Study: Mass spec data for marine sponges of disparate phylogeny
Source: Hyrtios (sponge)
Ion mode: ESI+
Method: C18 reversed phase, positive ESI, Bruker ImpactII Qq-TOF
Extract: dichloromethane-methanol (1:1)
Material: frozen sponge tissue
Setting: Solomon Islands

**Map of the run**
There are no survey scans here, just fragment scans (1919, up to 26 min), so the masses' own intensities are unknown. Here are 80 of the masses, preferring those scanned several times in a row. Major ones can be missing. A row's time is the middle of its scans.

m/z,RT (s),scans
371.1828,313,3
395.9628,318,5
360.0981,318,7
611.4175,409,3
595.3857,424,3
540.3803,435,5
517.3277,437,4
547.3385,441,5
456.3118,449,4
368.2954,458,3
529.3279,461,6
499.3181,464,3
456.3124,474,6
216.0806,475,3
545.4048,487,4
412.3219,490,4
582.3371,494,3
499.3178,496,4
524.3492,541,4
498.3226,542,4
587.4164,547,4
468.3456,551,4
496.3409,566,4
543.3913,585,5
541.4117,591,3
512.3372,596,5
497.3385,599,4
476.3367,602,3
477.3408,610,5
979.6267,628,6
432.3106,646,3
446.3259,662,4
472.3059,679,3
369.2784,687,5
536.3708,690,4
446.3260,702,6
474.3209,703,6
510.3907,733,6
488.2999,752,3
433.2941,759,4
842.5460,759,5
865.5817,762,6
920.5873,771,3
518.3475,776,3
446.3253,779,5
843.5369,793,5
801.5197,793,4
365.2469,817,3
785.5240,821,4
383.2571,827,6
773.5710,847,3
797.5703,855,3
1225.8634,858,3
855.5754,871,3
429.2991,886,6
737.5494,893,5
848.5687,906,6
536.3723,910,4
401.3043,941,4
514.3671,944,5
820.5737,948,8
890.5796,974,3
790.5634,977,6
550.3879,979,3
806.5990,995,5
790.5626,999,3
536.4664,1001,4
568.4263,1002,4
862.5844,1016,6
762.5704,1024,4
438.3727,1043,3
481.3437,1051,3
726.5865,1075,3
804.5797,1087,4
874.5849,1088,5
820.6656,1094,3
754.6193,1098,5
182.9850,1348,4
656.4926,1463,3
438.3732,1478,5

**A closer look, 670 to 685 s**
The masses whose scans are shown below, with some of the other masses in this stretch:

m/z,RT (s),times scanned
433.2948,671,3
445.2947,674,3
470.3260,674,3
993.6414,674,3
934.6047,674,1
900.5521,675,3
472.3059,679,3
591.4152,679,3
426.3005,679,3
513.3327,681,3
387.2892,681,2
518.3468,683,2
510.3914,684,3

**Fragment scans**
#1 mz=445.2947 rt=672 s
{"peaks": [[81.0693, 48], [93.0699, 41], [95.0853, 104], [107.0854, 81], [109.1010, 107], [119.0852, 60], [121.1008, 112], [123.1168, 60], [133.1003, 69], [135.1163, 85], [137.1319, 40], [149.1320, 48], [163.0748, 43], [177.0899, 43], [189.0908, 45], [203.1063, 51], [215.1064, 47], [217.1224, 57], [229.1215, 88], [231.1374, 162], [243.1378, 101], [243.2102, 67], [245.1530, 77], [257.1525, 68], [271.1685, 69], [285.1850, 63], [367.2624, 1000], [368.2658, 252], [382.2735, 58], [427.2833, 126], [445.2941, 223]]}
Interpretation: Ion formula C27H41O5+; adduct and structure open. Confidence 1.00.
Peak formulas, by exact mass: 81.0693 C6H9+; 93.0699 C7H9+; 95.0853 C7H11+; 107.0854 C8H11+; 109.1010 C8H13+; 119.0852 C9H11+; 121.1008 C9H13+; 123.1168 C9H15+; 133.1003 C10H13+; 135.1163 C10H15+; 137.1319 C10H17+; 149.1320 C11H17+; 163.0748 C10H11O2+; 177.0899 C11H13O2+; 189.0908 C12H13O2+; 203.1063 C13H15O2+; 215.1064 C14H15O2+; 217.1224 C14H17O2+; 229.1215 C15H17O2+; 231.1374 C15H19O2+; 243.1378 C16H19O2+; 243.2102 C18H27+; 245.1530 C16H21O2+; 257.1525 C17H21O2+; 271.1685 C18H23O2+; 285.1850 C19H25O2+; 367.2624 C25H35O2+ loss of C2H6O3; 427.2833 C27H39O4+ loss of H2O; 445.2941 C27H41O5+ (precursor)

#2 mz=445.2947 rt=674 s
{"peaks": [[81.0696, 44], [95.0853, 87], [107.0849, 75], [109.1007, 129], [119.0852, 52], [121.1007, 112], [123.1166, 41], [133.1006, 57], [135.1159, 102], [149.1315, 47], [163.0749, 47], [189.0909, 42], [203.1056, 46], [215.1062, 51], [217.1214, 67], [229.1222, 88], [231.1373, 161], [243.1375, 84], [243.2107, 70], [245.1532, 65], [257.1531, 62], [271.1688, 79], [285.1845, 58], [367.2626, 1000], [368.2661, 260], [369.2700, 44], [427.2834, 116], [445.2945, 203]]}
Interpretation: Ion formula C27H41O5+; adduct and structure open. Confidence 1.00.
Peak formulas, by exact mass: 81.0696 C6H9+; 95.0853 C7H11+; 107.0849 C8H11+; 109.1007 C8H13+; 119.0852 C9H11+; 121.1007 C9H13+; 123.1166 C9H15+; 133.1006 C10H13+; 135.1159 C10H15+; 149.1315 C11H17+; 163.0749 C10H11O2+; 189.0909 C12H13O2+; 203.1056 C13H15O2+; 215.1062 C14H15O2+; 217.1214 C14H17O2+; 229.1222 C15H17O2+; 231.1373 C15H19O2+; 243.1375 C16H19O2+; 243.2107 C18H27+; 245.1532 C16H21O2+; 257.1531 C17H21O2+; 271.1688 C18H23O2+; 285.1845 C19H25O2+; 367.2626 C25H35O2+ loss of C2H6O3; 427.2834 C27H39O4+ loss of H2O; 445.2945 C27H41O5+ (precursor)

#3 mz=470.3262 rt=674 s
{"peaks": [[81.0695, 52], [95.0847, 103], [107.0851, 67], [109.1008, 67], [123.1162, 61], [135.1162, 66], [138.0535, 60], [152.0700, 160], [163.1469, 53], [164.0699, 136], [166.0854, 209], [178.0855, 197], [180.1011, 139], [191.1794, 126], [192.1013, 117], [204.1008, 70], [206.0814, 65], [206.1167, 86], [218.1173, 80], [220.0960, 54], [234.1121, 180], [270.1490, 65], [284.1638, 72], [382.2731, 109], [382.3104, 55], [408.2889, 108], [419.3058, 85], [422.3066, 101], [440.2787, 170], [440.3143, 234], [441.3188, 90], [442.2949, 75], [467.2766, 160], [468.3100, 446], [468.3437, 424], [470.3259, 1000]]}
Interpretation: Tentative composition C29H44NO4+. Confidence 0.61.
Peak formulas, by exact mass: 81.0695 C6H9+; 95.0847 C7H11+; 107.0851 C8H11+; 109.1008 C8H13+; 123.1162 C9H15+; 135.1162 C10H15+; 152.0700 C8H10NO2+; 163.1469 C12H19+; 164.0699 C9H10NO2+; 166.0854 C9H12NO2+; 178.0855 C10H12NO2+; 180.1011 C10H14NO2+; 192.1013 C11H14NO2+; 204.1008 C12H14NO2+; 206.0814 C11H12NO3+; 206.1167 C12H16NO2+; 218.1173 C13H16NO2+; 220.0960 C12H14NO3+; 234.1121 C13H16NO3+; 270.1490 C17H20NO2+; 284.1638 C18H22NO2+; 382.2731 C25H36NO2+ loss of C4H8O2; 382.3104 C26H40NO+ loss of C3H4O3; 408.2889 C27H38NO2+ loss of C2H6O2; 422.3066 C28H40NO2+ loss of CH4O2; 440.2787 C27H38NO4+ loss of C2H6; 440.3143 C28H42NO3+ loss of CH2O; 442.2949 C27H40NO4+ loss of C2H4; 470.3259 C29H44NO4+ (precursor)

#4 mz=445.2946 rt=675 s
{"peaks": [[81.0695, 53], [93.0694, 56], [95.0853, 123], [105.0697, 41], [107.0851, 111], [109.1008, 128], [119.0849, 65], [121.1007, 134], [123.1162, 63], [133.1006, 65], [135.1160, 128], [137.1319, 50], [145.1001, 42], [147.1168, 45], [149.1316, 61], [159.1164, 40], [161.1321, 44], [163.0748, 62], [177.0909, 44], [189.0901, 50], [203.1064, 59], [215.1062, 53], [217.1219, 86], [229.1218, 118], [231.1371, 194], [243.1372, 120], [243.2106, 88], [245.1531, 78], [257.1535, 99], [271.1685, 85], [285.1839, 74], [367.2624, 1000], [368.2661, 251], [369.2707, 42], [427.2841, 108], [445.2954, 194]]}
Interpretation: Ion formula C27H41O5+; adduct and structure open. Confidence 1.00.
Peak formulas, by exact mass: 81.0695 C6H9+; 93.0694 C7H9+; 95.0853 C7H11+; 105.0697 C8H9+; 107.0851 C8H11+; 109.1008 C8H13+; 119.0849 C9H11+; 121.1007 C9H13+; 123.1162 C9H15+; 133.1006 C10H13+; 135.1160 C10H15+; 137.1319 C10H17+; 145.1001 C11H13+; 147.1168 C11H15+; 149.1316 C11H17+; 159.1164 C12H15+; 161.1321 C12H17+; 163.0748 C10H11O2+; 177.0909 C11H13O2+; 189.0901 C12H13O2+; 203.1064 C13H15O2+; 215.1062 C14H15O2+; 217.1219 C14H17O2+; 229.1218 C15H17O2+; 231.1371 C15H19O2+; 243.1372 C16H19O2+; 243.2106 C18H27+; 245.1531 C16H21O2+; 257.1535 C17H21O2+; 271.1685 C18H23O2+; 285.1839 C19H25O2+; 367.2624 C25H35O2+ loss of C2H6O3; 427.2841 C27H39O4+ loss of H2O; 445.2954 C27H41O5+ (precursor)

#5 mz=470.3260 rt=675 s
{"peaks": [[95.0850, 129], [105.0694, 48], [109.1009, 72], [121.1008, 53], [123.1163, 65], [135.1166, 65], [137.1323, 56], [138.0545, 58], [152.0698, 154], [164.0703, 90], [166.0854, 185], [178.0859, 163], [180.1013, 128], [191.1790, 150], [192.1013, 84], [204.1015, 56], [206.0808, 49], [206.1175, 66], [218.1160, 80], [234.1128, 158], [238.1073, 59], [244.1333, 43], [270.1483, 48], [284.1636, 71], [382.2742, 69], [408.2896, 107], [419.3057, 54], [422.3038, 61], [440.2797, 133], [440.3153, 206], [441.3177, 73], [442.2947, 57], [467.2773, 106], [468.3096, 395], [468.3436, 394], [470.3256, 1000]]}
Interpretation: Tentative composition C29H44NO4+. Confidence 0.61.
Peak formulas, by exact mass: 95.0850 C7H11+; 105.0694 C8H9+; 109.1009 C8H13+; 121.1008 C9H13+; 123.1163 C9H15+; 135.1166 C10H15+; 137.1323 C10H17+; 138.0545 C7H8NO2+; 152.0698 C8H10NO2+; 164.0703 C9H10NO2+; 166.0854 C9H12NO2+; 178.0859 C10H12NO2+; 180.1013 C10H14NO2+; 192.1013 C11H14NO2+; 204.1015 C12H14NO2+; 206.0808 C11H12NO3+; 206.1175 C12H16NO2+; 218.1160 C13H16NO2+; 234.1128 C13H16NO3+; 238.1073 C12H16NO4+; 244.1333 C15H18NO2+; 270.1483 C17H20NO2+; 284.1636 C18H22NO2+; 382.2742 C25H36NO2+ loss of C4H8O2; 408.2896 C27H38NO2+ loss of C2H6O2; 422.3038 C28H40NO2+ loss of CH4O2; 440.2797 C27H38NO4+ loss of C2H6; 440.3153 C28H42NO3+ loss of CH2O; 442.2947 C27H40NO4+ loss of C2H4; 470.3256 C29H44NO4+ (precursor)

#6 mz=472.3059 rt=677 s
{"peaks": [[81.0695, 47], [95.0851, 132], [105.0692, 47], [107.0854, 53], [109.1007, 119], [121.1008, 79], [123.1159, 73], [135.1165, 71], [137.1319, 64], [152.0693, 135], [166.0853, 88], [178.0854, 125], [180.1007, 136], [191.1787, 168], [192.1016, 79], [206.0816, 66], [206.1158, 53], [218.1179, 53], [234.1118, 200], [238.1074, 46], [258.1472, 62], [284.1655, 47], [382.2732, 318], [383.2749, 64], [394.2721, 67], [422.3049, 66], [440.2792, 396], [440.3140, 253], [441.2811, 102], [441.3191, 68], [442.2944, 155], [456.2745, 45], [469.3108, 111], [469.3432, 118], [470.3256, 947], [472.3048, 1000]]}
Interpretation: Likely formula C28H41NO5 ([M+H]+, ion C28H42NO5+). Confidence 0.76.
Peak formulas, by exact mass: 81.0695 C6H9+; 95.0851 C7H11+; 105.0692 C8H9+; 107.0854 C8H11+; 109.1007 C8H13+; 121.1008 C9H13+; 123.1159 C9H15+; 135.1165 C10H15+; 137.1319 C10H17+; 152.0693 C8H10NO2+; 166.0853 C9H12NO2+; 178.0854 C10H12NO2+; 180.1007 C10H14NO2+; 192.1016 C11H14NO2+; 206.0816 C11H12NO3+; 218.1179 C13H16NO2+; 234.1118 C13H16NO3+; 238.1074 C12H16NO4+; 258.1472 C16H20NO2+; 382.2732 C25H36NO2+ loss of C3H6O3; 394.2721 C26H36NO2+ loss of C2H6O3; 440.2792 C27H38NO4+ loss of CH4O; 442.2944 C27H40NO4+ loss of CH2O; 456.2745 C27H38NO5+ loss of CH4; 472.3048 C28H42NO5+ (precursor)

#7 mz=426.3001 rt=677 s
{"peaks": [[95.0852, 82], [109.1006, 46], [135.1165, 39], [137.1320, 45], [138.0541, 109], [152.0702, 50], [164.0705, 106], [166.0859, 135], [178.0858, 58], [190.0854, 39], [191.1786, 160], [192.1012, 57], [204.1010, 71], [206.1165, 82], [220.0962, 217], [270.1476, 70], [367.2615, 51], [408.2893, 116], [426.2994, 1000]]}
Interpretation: Likely formula C27H39NO3 ([M+H]+, ion C27H40NO3+). Confidence 0.79.
Peak formulas, by exact mass: 95.0852 C7H11+; 109.1006 C8H13+; 135.1165 C10H15+; 137.1320 C10H17+; 138.0541 C7H8NO2+; 152.0702 C8H10NO2+; 164.0705 C9H10NO2+; 166.0859 C9H12NO2+; 178.0858 C10H12NO2+; 190.0854 C11H12NO2+; 192.1012 C11H14NO2+; 204.1010 C12H14NO2+; 206.1165 C12H16NO2+; 220.0962 C12H14NO3+; 270.1476 C17H20NO2+; 367.2615 C25H35O2+ loss of C2H5NO; 408.2893 C27H38NO2+ loss of H2O; 426.2994 C27H40NO3+ (precursor)

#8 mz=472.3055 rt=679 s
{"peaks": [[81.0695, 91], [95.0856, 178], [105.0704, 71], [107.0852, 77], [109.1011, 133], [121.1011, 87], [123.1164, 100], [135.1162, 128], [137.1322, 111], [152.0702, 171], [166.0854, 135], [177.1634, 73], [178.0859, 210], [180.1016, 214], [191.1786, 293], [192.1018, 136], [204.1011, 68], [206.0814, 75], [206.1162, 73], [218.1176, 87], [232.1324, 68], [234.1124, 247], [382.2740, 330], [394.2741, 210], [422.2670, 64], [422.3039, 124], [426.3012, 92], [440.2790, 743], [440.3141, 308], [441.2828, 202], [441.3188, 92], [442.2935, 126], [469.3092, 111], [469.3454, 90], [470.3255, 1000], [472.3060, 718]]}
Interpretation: Likely formula C28H41NO5 ([M+H]+, ion C28H42NO5+). Confidence 0.76.
Peak formulas, by exact mass: 81.0695 C6H9+; 95.0856 C7H11+; 105.0704 C8H9+; 107.0852 C8H11+; 109.1011 C8H13+; 121.1011 C9H13+; 123.1164 C9H15+; 135.1162 C10H15+; 137.1322 C10H17+; 152.0702 C8H10NO2+; 166.0854 C9H12NO2+; 177.1634 C13H21+; 178.0859 C10H12NO2+; 180.1016 C10H14NO2+; 192.1018 C11H14NO2+; 204.1011 C12H14NO2+; 206.0814 C11H12NO3+; 206.1162 C12H16NO2+; 218.1176 C13H16NO2+; 232.1324 C14H18NO2+; 234.1124 C13H16NO3+; 382.2740 C25H36NO2+ loss of C3H6O3; 394.2741 C26H36NO2+ loss of C2H6O3; 422.2670 C27H36NO3+; 426.3012 C27H40NO3+ loss of CH2O2; 440.2790 C27H38NO4+ loss of CH4O; 442.2935 C27H40NO4+ loss of CH2O; 472.3060 C28H42NO5+ (precursor)

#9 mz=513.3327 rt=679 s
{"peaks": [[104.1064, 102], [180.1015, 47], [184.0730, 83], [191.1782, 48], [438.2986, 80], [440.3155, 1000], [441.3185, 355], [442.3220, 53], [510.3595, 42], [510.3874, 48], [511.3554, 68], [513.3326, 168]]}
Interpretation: Tentative composition C30H45N2O5+. Another ion of the same compound would help confirm this. Confidence 0.74.
Peak formulas, by exact mass: 104.1064 C5H14NO+; 180.1015 C10H14NO2+; 438.2986 C28H40NO3+ loss of C2H5NO2; 440.3155 C28H42NO3+ loss of C2H3NO2; 513.3326 C30H45N2O5+ (precursor)

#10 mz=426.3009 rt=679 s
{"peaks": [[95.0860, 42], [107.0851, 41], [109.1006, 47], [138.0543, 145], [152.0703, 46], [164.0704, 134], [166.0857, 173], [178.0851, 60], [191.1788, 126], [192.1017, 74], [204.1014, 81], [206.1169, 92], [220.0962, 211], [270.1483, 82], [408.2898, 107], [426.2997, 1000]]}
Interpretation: Ion formula C27H40NO3+; adduct and structure open. Confidence 0.99.
Peak formulas, by exact mass: 95.0860 C7H11+; 107.0851 C8H11+; 109.1006 C8H13+; 138.0543 C7H8NO2+; 152.0703 C8H10NO2+; 164.0704 C9H10NO2+; 166.0857 C9H12NO2+; 178.0851 C10H12NO2+; 192.1017 C11H14NO2+; 204.1014 C12H14NO2+; 206.1169 C12H16NO2+; 220.0962 C12H14NO3+; 270.1483 C17H20NO2+; 408.2898 C27H38NO2+ loss of H2O; 426.2997 C27H40NO3+ (precursor)

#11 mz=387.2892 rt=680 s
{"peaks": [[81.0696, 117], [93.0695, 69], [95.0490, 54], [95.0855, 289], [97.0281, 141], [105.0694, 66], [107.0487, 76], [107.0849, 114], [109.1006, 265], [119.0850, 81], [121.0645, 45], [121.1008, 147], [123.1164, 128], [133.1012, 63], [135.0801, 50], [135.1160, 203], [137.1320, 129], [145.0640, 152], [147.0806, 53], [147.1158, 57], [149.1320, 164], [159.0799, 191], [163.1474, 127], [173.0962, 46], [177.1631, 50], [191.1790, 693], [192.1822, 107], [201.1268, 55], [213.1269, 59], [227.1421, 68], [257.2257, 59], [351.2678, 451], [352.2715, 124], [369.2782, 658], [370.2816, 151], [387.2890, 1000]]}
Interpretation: Ion formula C25H39O3+; adduct and structure open. Confidence 1.00.
Peak formulas, by exact mass: 81.0696 C6H9+; 93.0695 C7H9+; 95.0490 C6H7O+; 95.0855 C7H11+; 97.0281 C5H5O2+; 105.0694 C8H9+; 107.0487 C7H7O+; 107.0849 C8H11+; 109.1006 C8H13+; 119.0850 C9H11+; 121.0645 C8H9O+; 121.1008 C9H13+; 123.1164 C9H15+; 133.1012 C10H13+; 135.0801 C9H11O+; 135.1160 C10H15+; 137.1320 C10H17+; 145.0640 C10H9O+; 147.0806 C10H11O+; 147.1158 C11H15+; 149.1320 C11H17+; 159.0799 C11H11O+; 163.1474 C12H19+; 173.0962 C12H13O+; 177.1631 C13H21+; 201.1268 C14H17O+; 213.1269 C15H17O+; 227.1421 C16H19O+; 257.2257 C19H29+; 351.2678 C25H35O+ loss of 2 H2O; 369.2782 C25H37O2+ loss of H2O; 387.2890 C25H39O3+ (precursor)

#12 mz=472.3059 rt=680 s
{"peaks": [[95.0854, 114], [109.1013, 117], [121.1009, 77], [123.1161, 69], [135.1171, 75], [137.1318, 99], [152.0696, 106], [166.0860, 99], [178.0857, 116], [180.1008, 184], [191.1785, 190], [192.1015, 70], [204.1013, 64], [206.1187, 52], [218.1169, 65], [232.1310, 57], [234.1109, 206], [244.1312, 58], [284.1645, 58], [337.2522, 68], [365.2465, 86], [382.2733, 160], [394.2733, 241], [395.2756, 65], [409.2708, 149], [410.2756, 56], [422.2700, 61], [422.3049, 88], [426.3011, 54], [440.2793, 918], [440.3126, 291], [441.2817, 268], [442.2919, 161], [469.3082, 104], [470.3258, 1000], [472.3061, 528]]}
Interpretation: Likely formula C28H41NO5 ([M+H]+, ion C28H42NO5+). Confidence 0.76.
Peak formulas, by exact mass: 95.0854 C7H11+; 109.1013 C8H13+; 121.1009 C9H13+; 123.1161 C9H15+; 135.1171 C10H15+; 137.1318 C10H17+; 152.0696 C8H10NO2+; 166.0860 C9H12NO2+; 178.0857 C10H12NO2+; 180.1008 C10H14NO2+; 192.1015 C11H14NO2+; 204.1013 C12H14NO2+; 218.1169 C13H16NO2+; 234.1109 C13H16NO3+; 284.1645 C18H22NO2+; 337.2522 C24H33O+; 365.2465 C25H33O2+; 382.2733 C25H36NO2+ loss of C3H6O3; 394.2733 C26H36NO2+ loss of C2H6O3; 409.2708 C27H37O3+ loss of CH5NO2; 422.2700 C27H36NO3+; 426.3011 C27H40NO3+ loss of CH2O2; 440.2793 C27H38NO4+ loss of CH4O; 442.2919 C27H40NO4+ loss of CH2O; 472.3061 C28H42NO5+ (precursor)

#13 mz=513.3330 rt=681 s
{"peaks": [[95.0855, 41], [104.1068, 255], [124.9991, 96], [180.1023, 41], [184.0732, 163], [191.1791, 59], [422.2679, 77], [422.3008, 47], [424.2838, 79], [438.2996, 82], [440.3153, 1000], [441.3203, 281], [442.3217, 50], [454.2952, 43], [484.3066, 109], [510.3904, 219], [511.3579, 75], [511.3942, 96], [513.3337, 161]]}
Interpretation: Tentative composition C30H45N2O5+. Another ion of the same compound would help confirm this. Confidence 0.68.
Peak formulas, by exact mass: 95.0855 C7H11+; 104.1068 C5H14NO+; 180.1023 C10H14NO2+; 422.2679 C27H36NO3+ loss of C3H9NO2; 424.2838 C27H38NO3+ loss of C3H7NO2; 438.2996 C28H40NO3+ loss of C2H5NO2; 440.3153 C28H42NO3+ loss of C2H3NO2; 454.2952 C28H40NO4+ loss of C2H5NO; 484.3066 C29H42NO5+ loss of CH3N; 513.3337 C30H45N2O5+ (precursor)

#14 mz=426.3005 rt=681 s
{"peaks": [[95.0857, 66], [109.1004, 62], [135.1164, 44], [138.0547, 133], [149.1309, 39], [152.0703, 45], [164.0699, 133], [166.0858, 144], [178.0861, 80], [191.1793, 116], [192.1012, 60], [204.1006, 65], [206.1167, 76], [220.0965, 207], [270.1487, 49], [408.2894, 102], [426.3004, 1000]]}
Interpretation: Ion formula C27H40NO3+; adduct and structure open. Confidence 0.99.
Peak formulas, by exact mass: 95.0857 C7H11+; 109.1004 C8H13+; 135.1164 C10H15+; 138.0547 C7H8NO2+; 152.0703 C8H10NO2+; 164.0699 C9H10NO2+; 166.0858 C9H12NO2+; 178.0861 C10H12NO2+; 192.1012 C11H14NO2+; 204.1006 C12H14NO2+; 206.1167 C12H16NO2+; 220.0965 C12H14NO3+; 270.1487 C17H20NO2+; 408.2894 C27H38NO2+ loss of H2O; 426.3004 C27H40NO3+ (precursor)

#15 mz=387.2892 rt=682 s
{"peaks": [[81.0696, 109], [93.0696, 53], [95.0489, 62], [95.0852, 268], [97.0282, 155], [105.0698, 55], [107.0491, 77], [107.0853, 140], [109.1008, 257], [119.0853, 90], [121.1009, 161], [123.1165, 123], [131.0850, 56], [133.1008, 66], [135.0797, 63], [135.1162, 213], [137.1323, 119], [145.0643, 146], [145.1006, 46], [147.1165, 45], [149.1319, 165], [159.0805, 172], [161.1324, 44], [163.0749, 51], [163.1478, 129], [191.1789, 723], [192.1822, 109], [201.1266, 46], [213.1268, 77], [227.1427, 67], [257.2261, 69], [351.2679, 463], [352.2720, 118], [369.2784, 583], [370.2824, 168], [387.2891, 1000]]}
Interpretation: Ion formula C25H39O3+; adduct and structure open. Confidence 1.00.
Peak formulas, by exact mass: 81.0696 C6H9+; 93.0696 C7H9+; 95.0489 C6H7O+; 95.0852 C7H11+; 97.0282 C5H5O2+; 105.0698 C8H9+; 107.0491 C7H7O+; 107.0853 C8H11+; 109.1008 C8H13+; 119.0853 C9H11+; 121.1009 C9H13+; 123.1165 C9H15+; 131.0850 C10H11+; 133.1008 C10H13+; 135.0797 C9H11O+; 135.1162 C10H15+; 137.1323 C10H17+; 145.0643 C10H9O+; 145.1006 C11H13+; 147.1165 C11H15+; 149.1319 C11H17+; 159.0805 C11H11O+; 161.1324 C12H17+; 163.0749 C10H11O2+; 163.1478 C12H19+; 201.1266 C14H17O+; 213.1268 C15H17O+; 227.1427 C16H19O+; 257.2261 C19H29+; 351.2679 C25H35O+ loss of 2 H2O; 369.2784 C25H37O2+ loss of H2O; 387.2891 C25H39O3+ (precursor)

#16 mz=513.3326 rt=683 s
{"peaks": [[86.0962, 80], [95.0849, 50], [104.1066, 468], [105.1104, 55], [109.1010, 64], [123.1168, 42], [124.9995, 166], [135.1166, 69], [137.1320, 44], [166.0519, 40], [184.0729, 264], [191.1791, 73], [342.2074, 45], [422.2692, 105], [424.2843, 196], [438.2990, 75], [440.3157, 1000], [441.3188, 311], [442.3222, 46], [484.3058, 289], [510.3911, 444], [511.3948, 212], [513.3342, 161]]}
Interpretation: Tentative composition C30H45N2O5+. Another ion of the same compound would help confirm this. Confidence 0.69.
Peak formulas, by exact mass: 86.0962 C5H12N+; 95.0849 C7H11+; 104.1066 C5H14NO+; 109.1010 C8H13+; 123.1168 C9H15+; 135.1166 C10H15+; 137.1320 C10H17+; 342.2074 C21H28NO3+; 422.2692 C27H36NO3+ loss of C3H9NO2; 424.2843 C27H38NO3+ loss of C3H7NO2; 438.2990 C28H40NO3+ loss of C2H5NO2; 440.3157 C28H42NO3+ loss of C2H3NO2; 484.3058 C29H42NO5+ loss of CH3N; 513.3342 C30H45N2O5+ (precursor)

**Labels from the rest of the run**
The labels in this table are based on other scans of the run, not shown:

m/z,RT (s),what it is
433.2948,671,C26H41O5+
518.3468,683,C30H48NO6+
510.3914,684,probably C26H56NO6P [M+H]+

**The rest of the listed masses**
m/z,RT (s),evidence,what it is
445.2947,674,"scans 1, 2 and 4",C27H41O5+
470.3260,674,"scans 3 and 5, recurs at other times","tentatively C29H44NO4+ (perhaps background, or a peak's tail)"
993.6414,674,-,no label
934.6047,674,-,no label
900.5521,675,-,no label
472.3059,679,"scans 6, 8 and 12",probably C28H41NO5 [M+H]+
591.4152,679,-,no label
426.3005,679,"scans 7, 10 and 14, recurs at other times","probably C27H39NO3 [M+H]+ (perhaps background, or a peak's tail)"
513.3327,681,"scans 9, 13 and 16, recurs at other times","tentatively C30H45N2O5+ (perhaps background, or a peak's tail)"
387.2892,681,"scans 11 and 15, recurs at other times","C25H39O3+ (perhaps background, or a peak's tail)"